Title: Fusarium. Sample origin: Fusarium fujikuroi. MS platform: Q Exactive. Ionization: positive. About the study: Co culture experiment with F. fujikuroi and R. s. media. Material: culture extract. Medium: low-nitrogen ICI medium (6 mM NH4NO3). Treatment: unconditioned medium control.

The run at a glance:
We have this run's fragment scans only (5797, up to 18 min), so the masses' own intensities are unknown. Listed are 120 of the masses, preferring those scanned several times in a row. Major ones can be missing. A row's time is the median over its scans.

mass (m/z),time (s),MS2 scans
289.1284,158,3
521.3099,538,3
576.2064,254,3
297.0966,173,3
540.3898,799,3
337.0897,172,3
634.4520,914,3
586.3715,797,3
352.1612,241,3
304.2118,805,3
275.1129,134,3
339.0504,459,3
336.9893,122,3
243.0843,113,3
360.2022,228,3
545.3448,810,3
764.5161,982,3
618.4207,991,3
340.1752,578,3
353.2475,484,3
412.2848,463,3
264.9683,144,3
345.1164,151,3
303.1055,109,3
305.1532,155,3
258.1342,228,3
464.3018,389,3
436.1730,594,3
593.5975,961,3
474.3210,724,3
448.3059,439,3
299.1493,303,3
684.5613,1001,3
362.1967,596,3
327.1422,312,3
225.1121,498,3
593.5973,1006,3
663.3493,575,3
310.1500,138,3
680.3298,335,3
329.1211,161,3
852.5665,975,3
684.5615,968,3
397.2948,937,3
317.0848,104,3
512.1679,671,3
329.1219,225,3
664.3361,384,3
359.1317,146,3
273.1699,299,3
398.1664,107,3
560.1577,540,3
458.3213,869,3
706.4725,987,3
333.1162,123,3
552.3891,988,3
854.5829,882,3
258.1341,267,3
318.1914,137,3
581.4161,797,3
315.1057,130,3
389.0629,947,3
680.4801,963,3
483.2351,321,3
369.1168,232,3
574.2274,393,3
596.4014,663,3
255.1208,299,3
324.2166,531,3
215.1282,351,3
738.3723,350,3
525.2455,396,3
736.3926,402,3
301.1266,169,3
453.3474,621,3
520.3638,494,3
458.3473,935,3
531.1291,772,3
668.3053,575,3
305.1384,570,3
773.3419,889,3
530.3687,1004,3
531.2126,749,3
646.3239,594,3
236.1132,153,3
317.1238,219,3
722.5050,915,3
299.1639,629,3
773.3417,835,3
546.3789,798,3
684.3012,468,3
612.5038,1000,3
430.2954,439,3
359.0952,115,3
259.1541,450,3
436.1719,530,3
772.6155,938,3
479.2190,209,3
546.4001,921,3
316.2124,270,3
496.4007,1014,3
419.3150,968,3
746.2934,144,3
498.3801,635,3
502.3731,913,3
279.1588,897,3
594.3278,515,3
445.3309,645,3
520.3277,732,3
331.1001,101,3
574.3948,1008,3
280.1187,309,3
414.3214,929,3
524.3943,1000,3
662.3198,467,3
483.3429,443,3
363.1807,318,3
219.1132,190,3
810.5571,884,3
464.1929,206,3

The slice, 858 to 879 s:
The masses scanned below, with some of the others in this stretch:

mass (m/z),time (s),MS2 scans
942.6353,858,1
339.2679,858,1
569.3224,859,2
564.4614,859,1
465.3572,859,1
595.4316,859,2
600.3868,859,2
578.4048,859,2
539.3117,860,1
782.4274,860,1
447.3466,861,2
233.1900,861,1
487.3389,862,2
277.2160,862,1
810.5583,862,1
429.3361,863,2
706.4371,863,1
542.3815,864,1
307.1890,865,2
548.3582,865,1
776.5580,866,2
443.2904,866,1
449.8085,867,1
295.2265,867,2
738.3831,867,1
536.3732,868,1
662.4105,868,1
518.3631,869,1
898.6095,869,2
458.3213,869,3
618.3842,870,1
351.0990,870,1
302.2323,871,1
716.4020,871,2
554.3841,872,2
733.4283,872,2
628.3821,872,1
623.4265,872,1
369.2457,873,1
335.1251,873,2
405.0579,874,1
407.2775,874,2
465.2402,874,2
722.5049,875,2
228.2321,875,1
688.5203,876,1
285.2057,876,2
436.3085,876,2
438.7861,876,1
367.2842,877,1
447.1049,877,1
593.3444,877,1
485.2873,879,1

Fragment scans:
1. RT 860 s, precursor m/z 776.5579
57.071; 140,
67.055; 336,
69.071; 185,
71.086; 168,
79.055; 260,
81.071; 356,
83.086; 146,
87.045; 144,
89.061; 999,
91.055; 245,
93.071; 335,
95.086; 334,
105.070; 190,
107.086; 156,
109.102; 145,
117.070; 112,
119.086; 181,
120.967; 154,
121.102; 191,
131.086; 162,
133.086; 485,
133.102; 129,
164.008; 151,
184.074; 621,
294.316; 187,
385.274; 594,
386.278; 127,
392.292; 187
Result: The ion is C45H79NO7P+. Likely class: Glycerophospholipids.
Annotated peaks: 57.071 = C4H9+ | 67.055 = C5H7+ | 69.071 = C5H9+ | 71.086 = C5H11+ | 79.055 = C6H7+ | 81.071 = C6H9+ | 83.086 = C6H11+ | 87.045 = C4H7O2+ | 91.055 = C7H7+ | 93.071 = C7H9+ | 95.086 = C7H11+ | 105.070 = C8H9+ | 107.086 = C8H11+ | 109.102 = C8H13+ | 117.070 = C9H9+ | 119.086 = C9H11+ | 121.102 = C9H13+ | 131.086 = C10H11+ | 133.102 = C10H13+ | 184.074 = C5H15NO4P+ | 294.316 = C20H40N+ | 392.292 = C20H43NO4P+

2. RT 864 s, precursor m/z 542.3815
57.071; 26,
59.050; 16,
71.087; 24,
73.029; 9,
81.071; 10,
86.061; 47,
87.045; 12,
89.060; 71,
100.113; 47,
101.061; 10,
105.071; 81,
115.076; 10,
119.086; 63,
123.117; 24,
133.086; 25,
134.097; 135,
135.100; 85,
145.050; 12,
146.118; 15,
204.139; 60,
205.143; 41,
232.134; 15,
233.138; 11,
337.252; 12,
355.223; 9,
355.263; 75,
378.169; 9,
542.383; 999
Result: Low-mass fragments fit 134.097 C9H12N+, 123.117 C9H15+, 119.086 C9H11+, 105.071 C8H9+, 101.061 C5H9O2+, 100.113 C6H14N+, 89.060 C4H9O2+, 87.045 C4H7O2+, 86.061 C4H8NO+, 81.071 C6H9+, 73.029 C3H5O2+, 71.087 C5H11+, 59.050 C3H7O+, 57.071 C4H9+. Often a marker: 89.060 (polyethylene glycol unit); isomers are possible. Formula: undetermined. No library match.

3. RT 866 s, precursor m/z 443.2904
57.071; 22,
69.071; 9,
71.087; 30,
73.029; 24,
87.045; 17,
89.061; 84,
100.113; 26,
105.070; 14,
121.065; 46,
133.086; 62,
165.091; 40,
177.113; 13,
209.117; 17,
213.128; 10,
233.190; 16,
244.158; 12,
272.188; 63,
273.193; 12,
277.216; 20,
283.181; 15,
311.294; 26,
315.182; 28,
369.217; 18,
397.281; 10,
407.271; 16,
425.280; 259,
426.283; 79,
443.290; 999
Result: Best ion formula, uncertain: C26H39N2O4+.
Annotated peaks: 57.071 = C4H9+ | 71.087 = C5H11+ | 73.029 = C3H5O2+ | 87.045 = C4H7O2+ | 100.113 = C6H14N+ | 105.070 = C8H9+ | 121.065 = C8H9O+ | 165.091 = C10H13O2+ | 209.117 = C12H17O3+ | 233.190 = C16H25O+ | 272.188 = C14H26NO4+ | 277.216 = C18H29O2+ | 283.181 = C18H23N2O+ | 369.217 = C22H29N2O3+ (C4H10O lost) | 407.271 = C26H35N2O2+ (2 H2O lost) | 425.280 = C26H37N2O3+ (H2O lost) | 443.290 = C26H39N2O4+ (precursor)

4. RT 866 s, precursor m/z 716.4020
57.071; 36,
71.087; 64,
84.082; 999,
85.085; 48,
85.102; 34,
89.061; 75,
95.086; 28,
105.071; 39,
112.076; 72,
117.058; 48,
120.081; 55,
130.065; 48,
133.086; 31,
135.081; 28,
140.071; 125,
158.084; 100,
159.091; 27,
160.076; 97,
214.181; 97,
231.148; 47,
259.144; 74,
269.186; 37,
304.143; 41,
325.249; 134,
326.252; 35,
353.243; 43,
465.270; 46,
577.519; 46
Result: Low-mass fragments fit 120.081 C8H10N+, 89.061 C4H9O2+, 84.082 C5H10N+, 71.087 C5H11+. Often a marker: 84.082 (lysine or pipecolate immonium); isomers are possible. Formula: undetermined. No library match.

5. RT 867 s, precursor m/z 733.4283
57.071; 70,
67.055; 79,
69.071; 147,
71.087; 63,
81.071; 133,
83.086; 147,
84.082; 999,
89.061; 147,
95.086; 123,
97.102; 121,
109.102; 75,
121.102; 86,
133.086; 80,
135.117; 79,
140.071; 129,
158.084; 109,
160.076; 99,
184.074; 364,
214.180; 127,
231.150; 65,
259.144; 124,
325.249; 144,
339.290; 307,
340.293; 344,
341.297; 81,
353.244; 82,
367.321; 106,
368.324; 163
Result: Low-mass fragments fit 135.117 C10H15+, 121.102 C9H13+, 109.102 C8H13+, 97.102 C7H13+, 95.086 C7H11+, 89.061 C4H9O2+, 84.082 C5H10N+, 83.086 C6H11+, 81.071 C6H9+, 71.087 C5H11+, 69.071 C5H9+, 67.055 C5H7+, 57.071 C4H9+. Often a marker: 84.082 (lysine or pipecolate immonium); isomers are possible. Formula: undetermined. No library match.

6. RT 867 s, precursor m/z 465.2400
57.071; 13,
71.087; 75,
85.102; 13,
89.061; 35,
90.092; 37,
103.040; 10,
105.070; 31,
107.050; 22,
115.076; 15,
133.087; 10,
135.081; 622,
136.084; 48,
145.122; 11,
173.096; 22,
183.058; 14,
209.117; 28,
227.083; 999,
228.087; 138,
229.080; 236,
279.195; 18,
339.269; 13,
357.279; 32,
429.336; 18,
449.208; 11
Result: [M+H]+ of C26H37ClO5; a weak lead is CCCCOCC(O)COc1ccc(C(C)(C)c2ccc(OCC(O)CCl)c(C)c2)cc1 or something close to it. Likely class: Benzene and substituted derivatives.
Annotated peaks: 71.087 = C5H11+ | 135.081 = C9H11O+ | 227.083 = C12H16ClO2+

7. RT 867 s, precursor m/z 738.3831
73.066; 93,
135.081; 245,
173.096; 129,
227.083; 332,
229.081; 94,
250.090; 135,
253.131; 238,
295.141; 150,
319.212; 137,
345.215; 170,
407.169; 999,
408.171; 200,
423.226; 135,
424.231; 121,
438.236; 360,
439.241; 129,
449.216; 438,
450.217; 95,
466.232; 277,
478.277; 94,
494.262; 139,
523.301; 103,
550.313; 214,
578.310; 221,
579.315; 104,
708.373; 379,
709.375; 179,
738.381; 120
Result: Losses from the precursor: CH2O to 708.373. Low-mass fragments fit 73.066 C4H9O+. Formula: undetermined. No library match.

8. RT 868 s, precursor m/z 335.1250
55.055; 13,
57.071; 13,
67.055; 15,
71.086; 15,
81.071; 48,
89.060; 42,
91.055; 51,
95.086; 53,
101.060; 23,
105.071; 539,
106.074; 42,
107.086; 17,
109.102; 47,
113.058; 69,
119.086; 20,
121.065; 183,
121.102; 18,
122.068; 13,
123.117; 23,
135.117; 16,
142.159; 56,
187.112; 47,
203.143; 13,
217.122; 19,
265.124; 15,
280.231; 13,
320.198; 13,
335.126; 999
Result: [M+Na]+ of C19H20O4; probably Benzyl butyl phthalate, CCCCOC(=O)c1ccccc1C(=O)OCc1ccccc1 or a near isomer. Likely class: Benzene and substituted derivatives. This ion alone may not settle the call.
Annotated peaks: 81.071 = C6H9+ | 91.055 = C7H7+ | 95.086 = C7H11+ | 101.060 = C5H9O2+ | 105.071 = C8H9+ | 109.102 = C8H13+ | 113.058 = C4H10NaO2+ | 121.065 = C8H9O+ | 123.117 = C9H15+ | 187.112 = C13H15O+ | 335.126 = C19H20NaO4+ (precursor)

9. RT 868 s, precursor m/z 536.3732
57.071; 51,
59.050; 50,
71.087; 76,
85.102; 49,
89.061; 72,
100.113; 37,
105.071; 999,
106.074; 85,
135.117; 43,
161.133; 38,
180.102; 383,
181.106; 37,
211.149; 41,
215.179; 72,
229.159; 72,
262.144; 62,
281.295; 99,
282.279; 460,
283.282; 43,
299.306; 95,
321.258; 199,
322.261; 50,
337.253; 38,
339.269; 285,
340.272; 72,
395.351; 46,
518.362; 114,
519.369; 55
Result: Best ion formula, uncertain: C34H50NO4+. This ion alone may not settle the call.
Annotated peaks: 59.050 = C3H7O+ | 71.087 = C5H11+ | 85.102 = C6H13+ | 105.071 = C8H9+ | 135.117 = C10H15+ | 180.102 = C10H14NO2+ | 211.149 = C16H19+ | 215.179 = C16H23+ | 229.159 = C16H21O+ | 262.144 = C15H20NO3+ | 282.279 = C18H36NO+ | 321.258 = C24H33+ | 339.269 = C24H35O+ | 518.362 = C34H48NO3+ (H2O lost)

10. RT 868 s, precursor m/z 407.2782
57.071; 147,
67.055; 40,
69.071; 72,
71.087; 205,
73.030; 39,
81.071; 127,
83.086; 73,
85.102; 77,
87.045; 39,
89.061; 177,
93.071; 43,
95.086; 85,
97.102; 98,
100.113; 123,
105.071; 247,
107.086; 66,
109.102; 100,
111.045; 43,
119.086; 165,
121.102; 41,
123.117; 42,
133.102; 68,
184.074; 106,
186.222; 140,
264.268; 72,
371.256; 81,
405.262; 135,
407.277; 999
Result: Low-mass fragments fit 133.102 C10H13+, 123.117 C9H15+, 121.102 C9H13+, 119.086 C9H11+, 109.102 C8H13+, 107.086 C8H11+, 105.071 C8H9+, 100.113 C6H14N+, 97.102 C7H13+, 95.086 C7H11+, 93.071 C7H9+, 89.061 C4H9O2+, 87.045 C4H7O2+, 85.102 C6H13+, 83.086 C6H11+, 81.071 C6H9+, 71.087 C5H11+, 69.071 C5H9+, 67.055 C5H7+, 57.071 C4H9+. Often a marker: 89.061 (polyethylene glycol unit); isomers are possible. Formula: undetermined. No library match.

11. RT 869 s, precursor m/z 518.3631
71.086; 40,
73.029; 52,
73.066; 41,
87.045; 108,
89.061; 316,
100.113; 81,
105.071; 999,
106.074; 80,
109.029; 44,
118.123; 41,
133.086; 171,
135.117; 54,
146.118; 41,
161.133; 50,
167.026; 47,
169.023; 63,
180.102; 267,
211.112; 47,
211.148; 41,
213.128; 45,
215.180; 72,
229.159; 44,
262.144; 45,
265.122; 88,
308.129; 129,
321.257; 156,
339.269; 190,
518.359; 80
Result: Low-mass fragments fit 135.117 C10H15+, 105.071 C8H9+, 100.113 C6H14N+, 89.061 C4H9O2+, 87.045 C4H7O2+, 73.029 C3H5O2+. Often a marker: 89.061 (polyethylene glycol unit); isomers are possible. Formula: undetermined. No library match.

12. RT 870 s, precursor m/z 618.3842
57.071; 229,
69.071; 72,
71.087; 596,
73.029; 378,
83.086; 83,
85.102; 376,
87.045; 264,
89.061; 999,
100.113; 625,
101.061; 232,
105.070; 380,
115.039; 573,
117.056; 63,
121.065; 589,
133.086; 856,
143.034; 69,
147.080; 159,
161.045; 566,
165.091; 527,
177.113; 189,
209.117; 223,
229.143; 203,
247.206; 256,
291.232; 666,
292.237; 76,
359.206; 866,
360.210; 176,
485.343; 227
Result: Best ion formula, uncertain: C31H56NO11+.
Annotated peaks: 57.071 = C4H9+ | 69.071 = C5H9+ | 71.087 = C5H11+ | 73.029 = C3H5O2+ | 83.086 = C6H11+ | 85.102 = C6H13+ | 87.045 = C4H7O2+ | 89.061 = C4H9O2+ | 101.061 = C5H9O2+ | 105.070 = C8H9+ | 115.039 = C5H7O3+ | 117.056 = C5H9O3+ | 121.065 = C8H9O+ | 133.086 = C6H13O3+ | 143.034 = C6H7O4+ | 147.080 = C10H11O+ | 161.045 = C6H9O5+ | 165.091 = C10H13O2+ | 177.113 = C8H17O4+ | 209.117 = C12H17O3+ | 229.143 = C12H21O4+ | 247.206 = C17H27O+ | 291.232 = C19H31O2+ | 359.206 = C18H31O7+

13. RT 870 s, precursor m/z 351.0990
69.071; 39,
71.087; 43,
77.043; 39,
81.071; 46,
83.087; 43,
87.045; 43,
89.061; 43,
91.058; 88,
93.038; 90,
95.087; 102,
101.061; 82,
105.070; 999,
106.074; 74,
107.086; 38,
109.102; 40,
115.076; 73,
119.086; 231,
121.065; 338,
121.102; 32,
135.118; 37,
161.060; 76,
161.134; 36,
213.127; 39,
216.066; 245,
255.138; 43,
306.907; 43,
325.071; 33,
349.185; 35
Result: Elutes with scan 8, and together they fit one molecule, C19H20O4, as [M+Na]+ there and [M+K]+ here. So this ion is probably C19H20KO4+.
Annotated peaks: 71.087 = C5H11+ | 81.071 = C6H9+ | 83.087 = C6H11+ | 87.045 = C4H7O2+ | 95.087 = C7H11+ | 101.061 = C5H9O2+ | 105.070 = C8H9+ | 109.102 = C8H13+ | 115.076 = C6H11O2+ | 119.086 = C9H11+ | 121.065 = C8H9O+ | 161.060 = C10H9O2+ | 255.138 = C17H19O2+ (C2HKO2 lost)

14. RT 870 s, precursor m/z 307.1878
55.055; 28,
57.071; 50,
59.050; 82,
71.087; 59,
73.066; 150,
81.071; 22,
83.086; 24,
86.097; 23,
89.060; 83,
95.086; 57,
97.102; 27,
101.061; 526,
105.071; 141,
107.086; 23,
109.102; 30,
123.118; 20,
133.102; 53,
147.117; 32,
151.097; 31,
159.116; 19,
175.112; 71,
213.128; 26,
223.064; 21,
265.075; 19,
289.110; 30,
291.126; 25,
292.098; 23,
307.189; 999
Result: The ion is C16H28NaO4+. This ion alone may not settle the call.
Annotated peaks: 55.055 = C4H7+ | 57.071 = C4H9+ | 59.050 = C3H7O+ | 71.087 = C5H11+ | 73.066 = C4H9O+ | 81.071 = C6H9+ | 83.086 = C6H11+ | 95.086 = C7H11+ | 97.102 = C7H13+ | 101.061 = C5H9O2+ | 105.071 = C8H9+ | 107.086 = C8H11+ | 109.102 = C8H13+ | 133.102 = C10H13+ | 147.117 = C11H15+ | 151.097 = C6H15O4+ | 307.189 = C16H28NaO4+ (precursor)

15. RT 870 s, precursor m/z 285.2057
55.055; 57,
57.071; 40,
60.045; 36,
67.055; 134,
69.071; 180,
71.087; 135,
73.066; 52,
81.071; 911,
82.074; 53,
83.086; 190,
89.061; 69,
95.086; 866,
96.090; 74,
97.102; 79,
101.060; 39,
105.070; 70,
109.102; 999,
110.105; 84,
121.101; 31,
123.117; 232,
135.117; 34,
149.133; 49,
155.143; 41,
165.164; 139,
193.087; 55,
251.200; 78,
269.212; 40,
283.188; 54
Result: Ion C16H29O4+, likely [M+H]+ of C16H28O4; structure open.
Annotated peaks: 55.055 = C4H7+ | 57.071 = C4H9+ | 67.055 = C5H7+ | 69.071 = C5H9+ | 71.087 = C5H11+ | 73.066 = C4H9O+ | 81.071 = C6H9+ | 83.086 = C6H11+ | 95.086 = C7H11+ | 97.102 = C7H13+ | 105.070 = C8H9+ | 109.102 = C8H13+ | 123.117 = C9H15+ | 149.133 = C11H17+ | 155.143 = C10H19O+ | 165.164 = C12H21+

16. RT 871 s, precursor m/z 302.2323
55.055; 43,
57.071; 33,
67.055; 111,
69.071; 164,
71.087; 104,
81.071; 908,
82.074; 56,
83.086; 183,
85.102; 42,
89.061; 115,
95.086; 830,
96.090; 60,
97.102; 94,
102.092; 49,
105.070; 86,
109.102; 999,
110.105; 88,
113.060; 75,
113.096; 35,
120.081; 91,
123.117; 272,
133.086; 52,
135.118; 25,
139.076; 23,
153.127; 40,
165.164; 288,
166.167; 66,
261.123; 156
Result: Elutes with scan 15, and the two masses fit one molecule, C16H28O4, as [M+H]+ there and [M+NH4]+ here. So this ion is probably C16H32NO4+.
Annotated peaks: 55.055 = C4H7+ | 67.055 = C5H7+ | 69.071 = C5H9+ | 71.087 = C5H11+ | 81.071 = C6H9+ | 83.086 = C6H11+ | 85.102 = C6H13+ | 95.086 = C7H11+ | 97.102 = C7H13+ | 105.070 = C8H9+ | 109.102 = C8H13+ | 113.060 = C6H9O2+ | 123.117 = C9H15+ | 165.164 = C12H21+

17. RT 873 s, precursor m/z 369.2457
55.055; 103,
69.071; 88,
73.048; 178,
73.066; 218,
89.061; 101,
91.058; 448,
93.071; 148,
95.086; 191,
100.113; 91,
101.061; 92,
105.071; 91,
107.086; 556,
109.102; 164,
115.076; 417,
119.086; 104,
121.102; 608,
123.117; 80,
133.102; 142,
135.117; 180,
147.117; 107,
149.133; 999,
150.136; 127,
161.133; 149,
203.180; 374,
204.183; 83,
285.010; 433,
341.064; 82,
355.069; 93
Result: Low-mass fragments fit 161.133 C12H17+, 149.133 C11H17+, 147.117 C11H15+, 135.117 C10H15+, 133.102 C10H13+, 123.117 C9H15+, 121.102 C9H13+, 119.086 C9H11+, 109.102 C8H13+, 107.086 C8H11+, 105.071 C8H9+, 101.061 C5H9O2+, 100.113 C6H14N+, 95.086 C7H11+, 93.071 C7H9+, 89.061 C4H9O2+, 73.066 C4H9O+, 69.071 C5H9+, 55.055 C4H7+. Tentative formulas, best first: C21H37O3S+, score 0.22. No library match.

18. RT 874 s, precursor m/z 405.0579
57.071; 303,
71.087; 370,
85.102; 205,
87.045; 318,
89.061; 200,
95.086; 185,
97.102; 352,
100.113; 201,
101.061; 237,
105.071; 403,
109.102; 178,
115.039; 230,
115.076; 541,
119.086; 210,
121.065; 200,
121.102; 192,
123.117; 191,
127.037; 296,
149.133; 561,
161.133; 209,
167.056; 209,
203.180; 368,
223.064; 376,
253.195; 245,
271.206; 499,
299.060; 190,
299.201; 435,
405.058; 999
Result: Low-mass fragments fit 161.133 C12H17+, 149.133 C11H17+, 123.117 C9H15+, 121.102 C9H13+, 119.086 C9H11+, 115.039 C5H7O3+, 109.102 C8H13+, 105.071 C8H9+, 101.061 C5H9O2+, 100.113 C6H14N+, 97.102 C7H13+, 95.086 C7H11+, 89.061 C4H9O2+, 87.045 C4H7O2+, 85.102 C6H13+, 71.087 C5H11+, 57.071 C4H9+. Often a marker: 89.061 (polyethylene glycol unit); isomers are possible. Formula: undetermined. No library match.

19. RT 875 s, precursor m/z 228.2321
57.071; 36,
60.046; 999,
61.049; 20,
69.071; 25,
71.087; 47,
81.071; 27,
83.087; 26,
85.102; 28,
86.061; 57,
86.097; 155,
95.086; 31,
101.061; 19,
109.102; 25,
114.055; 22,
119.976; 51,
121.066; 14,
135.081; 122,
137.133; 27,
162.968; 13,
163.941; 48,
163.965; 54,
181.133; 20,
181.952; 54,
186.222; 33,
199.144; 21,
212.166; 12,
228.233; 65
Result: Ion C14H30NO+, likely [M+H]+ of C14H29NO; structure open.
Annotated peaks: 60.046 = C2H6NO+ | 71.087 = C5H11+ | 86.061 = C4H8NO+ | 86.097 = C5H12N+ | 228.233 = C14H30NO+ (precursor)

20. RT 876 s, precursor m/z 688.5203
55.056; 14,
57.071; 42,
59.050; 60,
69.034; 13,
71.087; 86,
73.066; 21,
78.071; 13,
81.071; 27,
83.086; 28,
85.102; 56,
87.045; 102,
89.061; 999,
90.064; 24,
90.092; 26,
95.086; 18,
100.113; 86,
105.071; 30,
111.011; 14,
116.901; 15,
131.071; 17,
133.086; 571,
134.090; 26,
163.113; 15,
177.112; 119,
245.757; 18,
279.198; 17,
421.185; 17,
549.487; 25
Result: Ion C34H74NO12+, likely [M+NH4]+ of C34H70O12; structure open. Likely class: Organooxygen compounds.
Candidates for C34H70O12 [M+NH4]+, with the chance of each: CCCCCCCCCCCCOCCOCCOCCOCCOCCOCCOCCOCCOCCOCCOCCO: 0.36 | CCCCCCCCCCC(C)OCCOCCOCCOCCOCCOCCOCCOCCOCCOCCOCCO (in silico): 0.04 | not listed: 0.60
Annotated peaks: 57.071 = C4H9+ | 59.050 = C3H7O+ | 71.087 = C5H11+ | 85.102 = C6H13+ | 87.045 = C4H7O2+ | 89.061 = C4H9O2+ | 133.086 = C6H13O3+ | 177.112 = C8H17O4+

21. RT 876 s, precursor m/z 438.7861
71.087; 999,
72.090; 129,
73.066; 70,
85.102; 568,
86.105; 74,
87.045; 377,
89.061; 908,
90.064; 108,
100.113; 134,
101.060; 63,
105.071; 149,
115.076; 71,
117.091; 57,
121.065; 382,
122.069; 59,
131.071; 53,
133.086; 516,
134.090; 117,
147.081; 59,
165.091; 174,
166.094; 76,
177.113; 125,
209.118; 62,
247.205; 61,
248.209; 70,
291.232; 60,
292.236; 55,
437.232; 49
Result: Low-mass fragments fit 105.071 C8H9+, 101.060 C5H9O2+, 100.113 C6H14N+, 89.061 C4H9O2+, 87.045 C4H7O2+, 85.102 C6H13+, 73.066 C4H9O+, 71.087 C5H11+. Often a marker: 89.061 (polyethylene glycol unit); isomers are possible. Formula: undetermined. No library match.

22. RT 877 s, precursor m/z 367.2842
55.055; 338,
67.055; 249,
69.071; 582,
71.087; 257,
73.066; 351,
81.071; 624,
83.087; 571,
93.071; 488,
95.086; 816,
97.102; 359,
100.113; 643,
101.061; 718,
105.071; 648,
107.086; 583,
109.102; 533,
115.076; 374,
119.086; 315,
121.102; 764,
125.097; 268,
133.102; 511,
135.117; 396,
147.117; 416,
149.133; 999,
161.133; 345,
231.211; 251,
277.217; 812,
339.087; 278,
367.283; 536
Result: Ion C22H39O4+, likely [M+H]+ of C22H38O4; structure open.
Annotated peaks: 55.055 = C4H7+ | 67.055 = C5H7+ | 69.071 = C5H9+ | 71.087 = C5H11+ | 73.066 = C4H9O+ | 81.071 = C6H9+ | 83.087 = C6H11+ | 93.071 = C7H9+ | 95.086 = C7H11+ | 97.102 = C7H13+ | 101.061 = C5H9O2+ | 105.071 = C8H9+ | 107.086 = C8H11+ | 109.102 = C8H13+ | 115.076 = C6H11O2+ | 119.086 = C9H11+ | 121.102 = C9H13+ | 125.097 = C8H13O+ | 133.102 = C10H13+ | 135.117 = C10H15+ | 147.117 = C11H15+ | 149.133 = C11H17+ | 161.133 = C12H17+ | 231.211 = C17H27+ | 277.217 = C18H29O2+ (C4H10O2 lost) | 367.283 = C22H39O4+ (precursor)

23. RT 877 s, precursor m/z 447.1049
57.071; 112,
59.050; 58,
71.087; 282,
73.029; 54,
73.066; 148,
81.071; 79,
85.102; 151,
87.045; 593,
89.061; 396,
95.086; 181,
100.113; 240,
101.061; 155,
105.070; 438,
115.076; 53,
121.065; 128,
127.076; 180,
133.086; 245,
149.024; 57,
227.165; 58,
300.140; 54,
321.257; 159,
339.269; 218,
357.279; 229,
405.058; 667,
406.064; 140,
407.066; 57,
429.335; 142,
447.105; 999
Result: Best ion formula, uncertain: C23H20NaO8+. This ion alone may not settle the call.
Annotated peaks: 59.050 = C3H7O+ | 71.087 = C5H11+ | 73.029 = C3H5O2+ | 73.066 = C4H9O+ | 81.071 = C6H9+ | 87.045 = C4H7O2+ | 89.061 = C4H9O2+ | 95.086 = C7H11+ | 101.061 = C5H9O2+ | 105.070 = C8H9+ | 115.076 = C6H11O2+ | 121.065 = C8H9O+ | 127.076 = C7H11O2+ | 149.024 = C8H5O3+ | 405.058 = C20H14NaO8+ (C3H6 lost) | 447.105 = C23H20NaO8+ (precursor)

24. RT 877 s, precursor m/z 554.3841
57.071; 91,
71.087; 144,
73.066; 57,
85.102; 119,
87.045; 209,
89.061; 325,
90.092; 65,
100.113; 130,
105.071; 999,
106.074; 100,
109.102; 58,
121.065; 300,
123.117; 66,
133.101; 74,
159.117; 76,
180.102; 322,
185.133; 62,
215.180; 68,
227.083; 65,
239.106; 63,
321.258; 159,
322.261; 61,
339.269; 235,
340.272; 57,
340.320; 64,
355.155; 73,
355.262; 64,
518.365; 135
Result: Ion C34H52NO5+, likely [M+H]+ of C34H51NO5; structure open. Likely class: Steroids and steroid derivatives.
Candidates for C34H51NO5 [M+H]+, with the chance of each: CC(CCC(=O)NCC(=O)OCCc1ccccc1)C1CCC2C3CCC4CC(O)CCC4(C)C3CC(O)C12C (in silico): 0.11 | CC(CCC(=O)NCC(=O)OCCc1ccccc1)C1CCC2C3C(O)CC4CCCCC4(C)C3CC(O)C12C (in silico): 0.03 | not listed: 0.86
Annotated peaks: 57.071 = C4H9+ | 71.087 = C5H11+ | 73.066 = C4H9O+ | 85.102 = C6H13+ | 87.045 = C4H7O2+ | 90.092 = C4H12NO+ | 100.113 = C6H14N+ | 105.071 = C8H9+ | 109.102 = C8H13+ | 121.065 = C8H9O+ | 123.117 = C9H15+ | 133.101 = C10H13+ | 159.117 = C12H15+ | 180.102 = C10H14NO2+ | 185.133 = C14H17+ | 215.180 = C16H23+ | 321.258 = C24H33+ | 339.269 = C24H35O+ | 355.155 = C21H23O5+ | 518.365 = C34H48NO3+ (2 H2O lost)

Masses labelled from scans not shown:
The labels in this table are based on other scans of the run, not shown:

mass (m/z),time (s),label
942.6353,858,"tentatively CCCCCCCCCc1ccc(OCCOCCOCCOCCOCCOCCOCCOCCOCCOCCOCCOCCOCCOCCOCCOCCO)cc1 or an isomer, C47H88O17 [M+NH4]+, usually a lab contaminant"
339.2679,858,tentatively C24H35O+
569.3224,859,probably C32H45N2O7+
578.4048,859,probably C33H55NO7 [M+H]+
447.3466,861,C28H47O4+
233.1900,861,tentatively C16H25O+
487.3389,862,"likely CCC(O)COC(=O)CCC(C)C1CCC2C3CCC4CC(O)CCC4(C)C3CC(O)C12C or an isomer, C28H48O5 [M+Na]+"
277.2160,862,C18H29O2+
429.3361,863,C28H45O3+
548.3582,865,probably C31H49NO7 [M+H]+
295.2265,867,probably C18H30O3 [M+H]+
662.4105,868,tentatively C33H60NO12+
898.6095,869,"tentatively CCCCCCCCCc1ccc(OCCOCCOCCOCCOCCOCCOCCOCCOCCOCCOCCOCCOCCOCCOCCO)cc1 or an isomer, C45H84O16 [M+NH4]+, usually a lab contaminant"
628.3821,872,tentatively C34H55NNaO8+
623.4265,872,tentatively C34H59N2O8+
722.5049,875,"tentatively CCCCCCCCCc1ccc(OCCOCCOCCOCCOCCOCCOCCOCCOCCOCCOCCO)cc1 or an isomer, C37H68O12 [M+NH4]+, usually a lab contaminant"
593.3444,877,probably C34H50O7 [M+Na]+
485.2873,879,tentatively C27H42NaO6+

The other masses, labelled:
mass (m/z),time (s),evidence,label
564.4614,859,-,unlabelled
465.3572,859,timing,probably [M+H]+ of the molecule that gives 487.3389 (C28H48O5)
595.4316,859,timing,probably [M+NH4]+ of the molecule that gives 578.4048 (C33H55NO7)
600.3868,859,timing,probably [M+Na]+ of the molecule that gives 578.4048 (C33H55NO7)
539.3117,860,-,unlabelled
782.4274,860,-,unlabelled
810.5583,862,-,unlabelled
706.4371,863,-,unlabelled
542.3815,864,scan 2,unlabelled
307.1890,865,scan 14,probably C16H28NaO4+
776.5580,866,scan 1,C45H79NO7P+
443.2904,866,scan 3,tentatively C26H39N2O4+
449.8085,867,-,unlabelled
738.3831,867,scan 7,unlabelled
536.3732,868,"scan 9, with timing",probably [M+H-H2O]+ of the molecule that gives 554.3841 (C34H51NO5)
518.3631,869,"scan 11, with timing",probably [M+H-2H2O]+ of the molecule that gives 554.3841 (C34H51NO5)
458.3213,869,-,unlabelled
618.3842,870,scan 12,tentatively C31H56NO11+
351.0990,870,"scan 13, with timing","probably [M+K]+ of the molecule that gives 335.1251 (likely Benzyl butyl phthalate or an isomer), usually a lab contaminant"
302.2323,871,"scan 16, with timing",probably [M+NH4]+ of the molecule that gives 285.2057 (C16H28O4)
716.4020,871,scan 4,unlabelled
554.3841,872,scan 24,probably C34H51NO5 [M+H]+
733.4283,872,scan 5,unlabelled
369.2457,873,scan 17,unlabelled
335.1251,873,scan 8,"likely Benzyl butyl phthalate or an isomer, C19H20O4 [M+Na]+, usually a lab contaminant"
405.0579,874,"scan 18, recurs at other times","unlabelled (perhaps background, or a peak's tail)"
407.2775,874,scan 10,unlabelled
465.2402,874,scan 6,"tentatively CCCCOCC(O)COc1ccc(C(C)(C)c2ccc(OCC(O)CCl)c(C)c2)cc1 or an isomer, C26H37ClO5 [M+H]+"
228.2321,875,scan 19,probably C14H29NO [M+H]+
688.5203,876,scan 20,probably C34H70O12 [M+NH4]+
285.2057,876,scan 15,probably C16H28O4 [M+H]+
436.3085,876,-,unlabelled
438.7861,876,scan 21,unlabelled
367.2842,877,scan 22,probably C22H38O4 [M+H]+
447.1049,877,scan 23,tentatively C23H20NaO8+

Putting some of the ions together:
- At 859 s, 3 masses probably come from one molecule, C33H55NO7: 578.4048 [M+H]+, 600.3868 [M+Na]+ and 595.4316 [M+NH4]+.
- At 862 s, 2 masses probably come from one molecule, likely CCC(O)COC(=O)CCC(C)C1CCC2C3CCC4CC(O)CCC4(C)C3CC(O)C12C or an isomer (C28H48O5): 487.3389 [M+Na]+ and 465.3572 [M+H]+.
- At 872 s, 3 masses probably come from one molecule, C34H51NO5: 554.3841 [M+H]+, 536.3732 [M+H-H2O]+ and 518.3631 [M+H-2H2O]+.
- At 873 s, 2 masses probably come from one molecule, likely Benzyl butyl phthalate or an isomer (C19H20O4), usually a lab contaminant: 335.1251 [M+Na]+ and 351.0990 [M+K]+.
- At 876 s, 2 masses probably come from one molecule, C16H28O4: 285.2057 [M+H]+ and 302.2323 [M+NH4]+.